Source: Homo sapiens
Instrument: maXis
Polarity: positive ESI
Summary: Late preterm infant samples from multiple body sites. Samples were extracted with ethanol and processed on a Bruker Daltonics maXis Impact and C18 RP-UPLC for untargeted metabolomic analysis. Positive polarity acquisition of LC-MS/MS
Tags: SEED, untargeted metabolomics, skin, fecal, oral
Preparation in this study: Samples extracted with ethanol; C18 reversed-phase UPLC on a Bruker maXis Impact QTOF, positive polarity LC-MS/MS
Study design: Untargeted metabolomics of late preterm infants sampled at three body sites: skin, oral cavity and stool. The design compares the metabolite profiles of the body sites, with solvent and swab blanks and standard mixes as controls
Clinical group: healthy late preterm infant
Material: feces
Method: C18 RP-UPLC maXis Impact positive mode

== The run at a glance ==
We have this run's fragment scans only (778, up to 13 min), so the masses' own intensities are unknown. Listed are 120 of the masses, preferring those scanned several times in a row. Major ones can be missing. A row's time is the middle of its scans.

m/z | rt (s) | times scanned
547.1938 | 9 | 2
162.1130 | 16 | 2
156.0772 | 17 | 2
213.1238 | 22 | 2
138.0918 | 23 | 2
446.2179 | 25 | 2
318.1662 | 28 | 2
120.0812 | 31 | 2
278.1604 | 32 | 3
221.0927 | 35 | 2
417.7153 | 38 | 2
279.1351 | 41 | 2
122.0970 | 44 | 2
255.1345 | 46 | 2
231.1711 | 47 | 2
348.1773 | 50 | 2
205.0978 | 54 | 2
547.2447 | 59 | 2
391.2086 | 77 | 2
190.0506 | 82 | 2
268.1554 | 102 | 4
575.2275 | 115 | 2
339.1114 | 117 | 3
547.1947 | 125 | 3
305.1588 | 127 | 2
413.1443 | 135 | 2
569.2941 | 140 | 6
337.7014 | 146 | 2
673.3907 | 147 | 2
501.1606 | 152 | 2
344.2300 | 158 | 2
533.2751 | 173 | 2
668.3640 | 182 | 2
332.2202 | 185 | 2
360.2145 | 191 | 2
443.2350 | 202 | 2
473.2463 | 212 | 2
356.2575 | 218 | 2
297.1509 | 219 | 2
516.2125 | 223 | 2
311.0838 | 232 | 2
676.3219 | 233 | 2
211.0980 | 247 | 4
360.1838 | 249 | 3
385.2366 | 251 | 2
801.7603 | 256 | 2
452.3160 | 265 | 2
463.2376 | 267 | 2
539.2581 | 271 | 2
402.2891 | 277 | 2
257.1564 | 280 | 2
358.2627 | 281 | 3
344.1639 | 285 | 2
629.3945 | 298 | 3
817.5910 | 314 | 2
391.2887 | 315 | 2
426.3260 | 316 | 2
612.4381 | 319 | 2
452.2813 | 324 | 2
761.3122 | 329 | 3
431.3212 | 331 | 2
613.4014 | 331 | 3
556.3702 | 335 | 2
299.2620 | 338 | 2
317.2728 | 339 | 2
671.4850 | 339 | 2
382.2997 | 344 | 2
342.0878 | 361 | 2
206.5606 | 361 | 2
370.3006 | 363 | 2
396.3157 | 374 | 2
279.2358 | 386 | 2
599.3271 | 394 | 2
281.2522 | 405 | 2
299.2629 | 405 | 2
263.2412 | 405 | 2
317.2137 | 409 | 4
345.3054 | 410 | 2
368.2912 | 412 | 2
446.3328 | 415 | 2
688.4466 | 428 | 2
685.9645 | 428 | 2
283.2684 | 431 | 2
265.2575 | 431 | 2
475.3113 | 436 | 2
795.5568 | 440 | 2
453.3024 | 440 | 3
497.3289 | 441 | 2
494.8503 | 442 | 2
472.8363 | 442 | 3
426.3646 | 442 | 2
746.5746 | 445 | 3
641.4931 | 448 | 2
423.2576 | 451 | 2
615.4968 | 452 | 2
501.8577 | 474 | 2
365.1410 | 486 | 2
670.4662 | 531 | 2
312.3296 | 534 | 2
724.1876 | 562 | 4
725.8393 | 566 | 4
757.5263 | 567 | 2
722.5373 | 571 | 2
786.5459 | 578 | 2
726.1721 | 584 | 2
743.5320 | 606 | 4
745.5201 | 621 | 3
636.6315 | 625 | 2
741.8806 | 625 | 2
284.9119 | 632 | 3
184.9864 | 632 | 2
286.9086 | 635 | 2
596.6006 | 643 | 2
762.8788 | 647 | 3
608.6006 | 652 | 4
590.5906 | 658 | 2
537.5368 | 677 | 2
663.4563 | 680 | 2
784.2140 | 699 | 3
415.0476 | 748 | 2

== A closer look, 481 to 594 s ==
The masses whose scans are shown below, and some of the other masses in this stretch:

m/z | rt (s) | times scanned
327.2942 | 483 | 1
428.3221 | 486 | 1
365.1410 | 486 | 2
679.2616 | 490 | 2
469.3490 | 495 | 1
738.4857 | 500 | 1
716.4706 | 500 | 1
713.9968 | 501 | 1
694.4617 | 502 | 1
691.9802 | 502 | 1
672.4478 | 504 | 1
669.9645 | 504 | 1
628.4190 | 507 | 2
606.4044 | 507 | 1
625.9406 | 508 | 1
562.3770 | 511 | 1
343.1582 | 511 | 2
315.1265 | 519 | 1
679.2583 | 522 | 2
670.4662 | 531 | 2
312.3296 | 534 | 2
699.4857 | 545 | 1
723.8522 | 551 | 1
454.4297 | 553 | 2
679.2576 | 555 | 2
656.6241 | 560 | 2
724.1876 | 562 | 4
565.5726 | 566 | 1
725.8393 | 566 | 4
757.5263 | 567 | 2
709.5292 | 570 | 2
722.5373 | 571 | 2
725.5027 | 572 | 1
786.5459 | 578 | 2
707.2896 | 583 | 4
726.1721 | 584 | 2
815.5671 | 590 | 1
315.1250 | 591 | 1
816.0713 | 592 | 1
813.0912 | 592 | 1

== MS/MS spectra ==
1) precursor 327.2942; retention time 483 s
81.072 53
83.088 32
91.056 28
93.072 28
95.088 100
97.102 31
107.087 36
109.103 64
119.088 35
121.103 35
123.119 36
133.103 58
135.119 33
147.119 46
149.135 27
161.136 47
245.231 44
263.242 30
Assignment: C20H39O3+; most likely C20H38O3 as [M+H]+. No structure assigned.
Structure candidates for C20H38O3 [M+H]+, most likely first:
- ethyl 8-(3-octyloxiran-2-yl)octanoate, CCCCCCCCC1OC1CCCCCCCC(=O)OCC: 0.14
- other: 0.86
Annotated peaks:
- 91.056: C7H7+
- 93.072: C7H9+
- 97.102: C7H13+
- 107.087: C8H11+
- 121.103: C9H13+
- 123.119: C9H15+
- 133.103: C10H13+
- 135.119: C10H15+
- 147.119: C11H15+
- 149.135: C11H17+

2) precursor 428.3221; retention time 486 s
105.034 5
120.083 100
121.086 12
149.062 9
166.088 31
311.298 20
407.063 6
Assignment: Composition C27H42NO3+; not identified further. Some main peaks are unassigned, so the spectrum may be mixed.

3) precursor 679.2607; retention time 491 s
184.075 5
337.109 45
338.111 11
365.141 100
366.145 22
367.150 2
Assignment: Candidate ion formulas, none certain: C33H43O15+, score 0.35; C31H44NaO15+, score 0.12.

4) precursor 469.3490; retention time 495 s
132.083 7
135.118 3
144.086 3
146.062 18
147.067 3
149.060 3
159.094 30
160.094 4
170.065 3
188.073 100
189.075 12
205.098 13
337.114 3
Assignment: Composition C29H45N2O3+; not identified further.
Annotated peaks:
- 132.083: C9H10N+
- 146.062: C9H8NO+
- 159.094: C10H11N2+
- 188.073: C11H10NO2+
- 205.098: C11H13N2O2+

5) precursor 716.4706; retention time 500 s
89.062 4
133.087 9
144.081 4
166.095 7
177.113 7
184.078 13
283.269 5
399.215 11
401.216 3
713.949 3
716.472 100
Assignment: Tentative composition C34H70NO12S+. This scan alone may not settle the call.
Annotated peaks:
- 133.087: C6H13O3+
- 177.113: C8H17O4+
- 184.078: C12H10NO+
- 716.472: precursor

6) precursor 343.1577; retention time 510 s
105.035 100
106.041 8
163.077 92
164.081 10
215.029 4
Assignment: Tentatively Di(propylene glycol) dibenzoate, CC(COCC(C)OC(=O)c1ccccc1)OC(=O)c1ccccc1 (C20H22O5, [M+H]+).
Structure candidates for C20H22O5 [M+H]+, most likely first:
- Di(propylene glycol) dibenzoate, CC(COCC(C)OC(=O)c1ccccc1)OC(=O)c1ccccc1: 0.61
- 2-(2-benzoyloxypropoxy)propyl benzoate, CC(COC(=O)c1ccccc1)OCC(C)OC(=O)c1ccccc1: 0.11
- 3-(3-benzoyloxypropoxy)propyl benzoate, O=C(OCCCOCCCOC(=O)c1ccccc1)c1ccccc1: 0.10
- 2-(1-benzoyloxypropan-2-yloxy)propyl benzoate, CC(COC(=O)c1ccccc1)OC(C)COC(=O)c1ccccc1: 0.09
- other: 0.09
Annotated peaks:
- 105.035: C7H5O+
- 163.077: C10H11O2+ (loss of C10H12O3)

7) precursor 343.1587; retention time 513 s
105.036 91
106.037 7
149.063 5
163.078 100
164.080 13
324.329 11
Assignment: Tentative composition C20H23O5+. This scan alone may not settle the call. Some main peaks are unassigned, so the spectrum may be mixed.

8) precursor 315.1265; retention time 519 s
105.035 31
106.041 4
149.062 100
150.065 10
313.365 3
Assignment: Likely Diethylene glycol dibenzoate, O=C(OCCOCCOC(=O)c1ccccc1)c1ccccc1 or a close isomer (C18H18O5, [M+H]+).
Structure candidates for C18H18O5 [M+H]+, most likely first:
- Diethylene glycol dibenzoate, O=C(OCCOCCOC(=O)c1ccccc1)c1ccccc1: 0.45
- other: 0.55
Annotated peaks:
- 105.035: C7H5O+
- 149.062: C9H9O2+ (loss of C9H10O3)

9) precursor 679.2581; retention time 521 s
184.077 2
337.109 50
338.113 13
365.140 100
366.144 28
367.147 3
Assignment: Candidate ion formulas, none certain: C28H43N2O17+, score 0.12.

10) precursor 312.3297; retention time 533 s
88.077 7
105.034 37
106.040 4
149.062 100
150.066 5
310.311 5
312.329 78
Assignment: Composition C20H42NO+; not identified further. This scan alone may not settle the call.

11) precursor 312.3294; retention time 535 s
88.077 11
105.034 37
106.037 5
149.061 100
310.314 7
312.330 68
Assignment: Composition C20H42NO+; not identified further. This scan alone may not settle the call.

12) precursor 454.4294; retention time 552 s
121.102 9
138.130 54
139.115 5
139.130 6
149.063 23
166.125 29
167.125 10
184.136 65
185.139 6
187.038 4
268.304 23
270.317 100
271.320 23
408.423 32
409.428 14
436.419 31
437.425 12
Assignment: Tentatively 10-(octadecylamino)-10-oxodecanoic acid, CCCCCCCCCCCCCCCCCCNC(=O)CCCCCCCCC(=O)O or a related isomer (C28H55NO3, [M+H]+).
Annotated peaks:
- 121.102: C9H13+
- 138.130: C9H16N+
- 184.136: C10H18NO2+
- 270.317: C18H40N+ (loss of C10H16O3)
- 408.423: C27H54NO+ (loss of CH2O2)
- 436.419: C28H54NO2+ (loss of H2O)

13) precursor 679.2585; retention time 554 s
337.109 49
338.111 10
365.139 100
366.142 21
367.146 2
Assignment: Candidate ion formulas, none certain: C28H43N2O17+, score 0.20.

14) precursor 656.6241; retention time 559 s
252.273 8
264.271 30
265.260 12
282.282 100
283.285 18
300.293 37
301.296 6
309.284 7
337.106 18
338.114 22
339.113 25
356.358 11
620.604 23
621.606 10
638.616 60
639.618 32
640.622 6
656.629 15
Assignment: C40H82NO5+; most likely C40H81NO5 as [M+H]+. No structure assigned.
Annotated peaks:
- 264.271: C18H34N+
- 282.282: C18H36NO+
- 300.293: C18H38NO2+
- 620.604: C40H78NO3+ (loss of 2 H2O)
- 638.616: C40H80NO4+ (loss of H2O)
- 656.629: precursor

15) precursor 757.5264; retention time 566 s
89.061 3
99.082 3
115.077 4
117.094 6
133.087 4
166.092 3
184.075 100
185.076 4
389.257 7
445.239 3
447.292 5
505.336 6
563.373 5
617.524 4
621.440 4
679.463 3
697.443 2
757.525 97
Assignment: Tentative composition C42H75N2NaO6P+. Another ion of the same compound would help confirm this.

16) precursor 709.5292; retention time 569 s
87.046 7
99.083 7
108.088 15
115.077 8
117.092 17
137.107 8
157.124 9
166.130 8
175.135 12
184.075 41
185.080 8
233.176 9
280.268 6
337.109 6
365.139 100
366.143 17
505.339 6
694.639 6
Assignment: Small ions: 157.124 C9H17O2+, 87.046 C4H7O2+.

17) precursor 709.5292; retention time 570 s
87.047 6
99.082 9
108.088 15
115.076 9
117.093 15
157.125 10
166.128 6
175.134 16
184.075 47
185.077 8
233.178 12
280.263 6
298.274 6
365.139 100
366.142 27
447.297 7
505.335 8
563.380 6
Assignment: Small ions: 117.093 C6H13O2+.

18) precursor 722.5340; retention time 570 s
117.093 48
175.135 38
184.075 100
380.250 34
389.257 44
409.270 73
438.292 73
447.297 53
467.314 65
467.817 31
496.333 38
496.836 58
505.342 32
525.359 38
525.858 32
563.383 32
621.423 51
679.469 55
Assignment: Unknown.

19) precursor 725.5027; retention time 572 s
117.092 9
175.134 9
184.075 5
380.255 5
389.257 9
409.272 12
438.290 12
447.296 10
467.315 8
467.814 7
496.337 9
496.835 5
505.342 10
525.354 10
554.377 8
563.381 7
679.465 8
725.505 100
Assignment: Precursor loses C2H6O to 679.465.

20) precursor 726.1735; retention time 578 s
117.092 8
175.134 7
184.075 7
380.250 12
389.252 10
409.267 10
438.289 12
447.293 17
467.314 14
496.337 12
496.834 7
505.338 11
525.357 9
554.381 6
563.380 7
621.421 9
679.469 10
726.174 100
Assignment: No annotation.

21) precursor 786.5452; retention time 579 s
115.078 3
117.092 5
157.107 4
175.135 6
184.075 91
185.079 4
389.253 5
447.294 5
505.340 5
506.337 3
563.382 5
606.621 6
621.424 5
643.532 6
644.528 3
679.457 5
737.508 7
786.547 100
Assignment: Tentative composition C44H78NNaO7P+. Another ion of the same compound would help confirm this.
Annotated peaks:
- 117.092: C6H13O2+
- 175.135: C9H19O3+
- 621.424: C34H63NaO6P+ (loss of C10H15NO)
- 786.547: precursor

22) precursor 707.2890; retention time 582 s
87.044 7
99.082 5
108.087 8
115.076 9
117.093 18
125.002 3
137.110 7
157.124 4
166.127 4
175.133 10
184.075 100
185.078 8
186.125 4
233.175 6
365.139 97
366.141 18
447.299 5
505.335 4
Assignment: Small ions: 117.093 C6H13O2+, 87.044 C4H7O2+.

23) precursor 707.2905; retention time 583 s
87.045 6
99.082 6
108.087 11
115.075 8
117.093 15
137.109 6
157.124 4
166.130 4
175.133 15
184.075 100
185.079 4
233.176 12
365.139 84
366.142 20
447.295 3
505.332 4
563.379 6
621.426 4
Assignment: Candidate ion formulas, none certain: C26H43N8O15+, score 0.71. If right, neutral C26H42N8O15, [M+H]+. Under C26H43N8O15+: assigned product ions: 175.133 C9H19O3+, 137.109 C8H13N2+, 117.093 C6H13O2+, 115.075 C6H11O2+, 99.082 C6H11O+, 87.045 C4H7O2+.

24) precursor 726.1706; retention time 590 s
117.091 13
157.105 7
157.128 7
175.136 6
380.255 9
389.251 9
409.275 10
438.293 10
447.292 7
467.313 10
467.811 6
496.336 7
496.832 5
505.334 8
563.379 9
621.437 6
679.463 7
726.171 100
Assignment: No confident match or formula.

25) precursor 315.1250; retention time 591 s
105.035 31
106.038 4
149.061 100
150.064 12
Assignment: Likely Diethylene glycol dibenzoate, O=C(OCCOCCOC(=O)c1ccccc1)c1ccccc1 or a close isomer (C18H18O5, [M+H]+).
Structure candidates for C18H18O5 [M+H]+, most likely first:
- Diethylene glycol dibenzoate, O=C(OCCOCCOC(=O)c1ccccc1)c1ccccc1: 0.42
- other: 0.58
Annotated peaks:
- 105.035: C7H5O+
- 149.061: C9H9O2+ (loss of C9H10O3)

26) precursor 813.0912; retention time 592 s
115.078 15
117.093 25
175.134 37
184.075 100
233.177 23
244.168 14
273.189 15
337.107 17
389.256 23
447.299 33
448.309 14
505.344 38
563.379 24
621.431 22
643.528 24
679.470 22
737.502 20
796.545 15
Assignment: Unassigned.

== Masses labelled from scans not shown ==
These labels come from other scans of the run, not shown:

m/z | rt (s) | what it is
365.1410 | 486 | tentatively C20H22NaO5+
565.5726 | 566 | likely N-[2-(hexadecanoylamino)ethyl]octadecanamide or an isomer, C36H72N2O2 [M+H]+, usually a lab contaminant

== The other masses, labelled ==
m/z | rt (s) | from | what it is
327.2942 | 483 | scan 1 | probably C20H38O3 [M+H]+
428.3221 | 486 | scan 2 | probably C27H42NO3+ (the spectrum may be mixed)
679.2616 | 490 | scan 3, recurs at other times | unassigned (perhaps background, or a peak's tail)
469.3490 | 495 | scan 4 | C29H45N2O3+
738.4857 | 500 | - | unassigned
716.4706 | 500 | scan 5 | tentatively C34H70NO12S+
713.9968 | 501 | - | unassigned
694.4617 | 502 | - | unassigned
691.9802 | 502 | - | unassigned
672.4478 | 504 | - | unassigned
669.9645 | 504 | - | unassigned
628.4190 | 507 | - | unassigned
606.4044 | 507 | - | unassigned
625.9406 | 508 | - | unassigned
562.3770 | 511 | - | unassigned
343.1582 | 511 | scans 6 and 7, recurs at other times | tentatively Di(propylene glycol) dibenzoate, C20H22O5 [M+H]+, usually a lab contaminant (perhaps background, or a peak's tail)
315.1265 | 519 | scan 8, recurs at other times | likely Diethylene glycol dibenzoate or an isomer, C18H18O5 [M+H]+, usually a lab contaminant (perhaps background, or a peak's tail)
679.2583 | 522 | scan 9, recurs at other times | unassigned (perhaps background, or a peak's tail)
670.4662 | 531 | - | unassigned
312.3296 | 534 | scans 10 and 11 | probably C20H42NO+
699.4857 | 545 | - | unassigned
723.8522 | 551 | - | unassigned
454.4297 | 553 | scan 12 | tentatively 10-(octadecylamino)-10-oxodecanoic acid or an isomer, C28H55NO3 [M+H]+, usually a lab contaminant
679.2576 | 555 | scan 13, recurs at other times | unassigned (perhaps background, or a peak's tail)
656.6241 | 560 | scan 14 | probably C40H81NO5 [M+H]+
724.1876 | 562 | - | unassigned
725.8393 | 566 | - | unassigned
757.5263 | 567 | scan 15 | tentatively C42H75N2NaO6P+
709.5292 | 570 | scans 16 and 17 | unassigned
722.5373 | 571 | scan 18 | unassigned
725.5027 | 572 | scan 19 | unassigned
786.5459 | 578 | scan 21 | tentatively C44H78NNaO7P+
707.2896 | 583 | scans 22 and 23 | unassigned
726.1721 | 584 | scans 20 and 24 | unassigned
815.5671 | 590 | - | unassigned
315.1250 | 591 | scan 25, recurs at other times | likely Diethylene glycol dibenzoate or an isomer, C18H18O5 [M+H]+, usually a lab contaminant (perhaps background, or a peak's tail)
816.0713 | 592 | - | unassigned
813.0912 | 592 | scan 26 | unassigned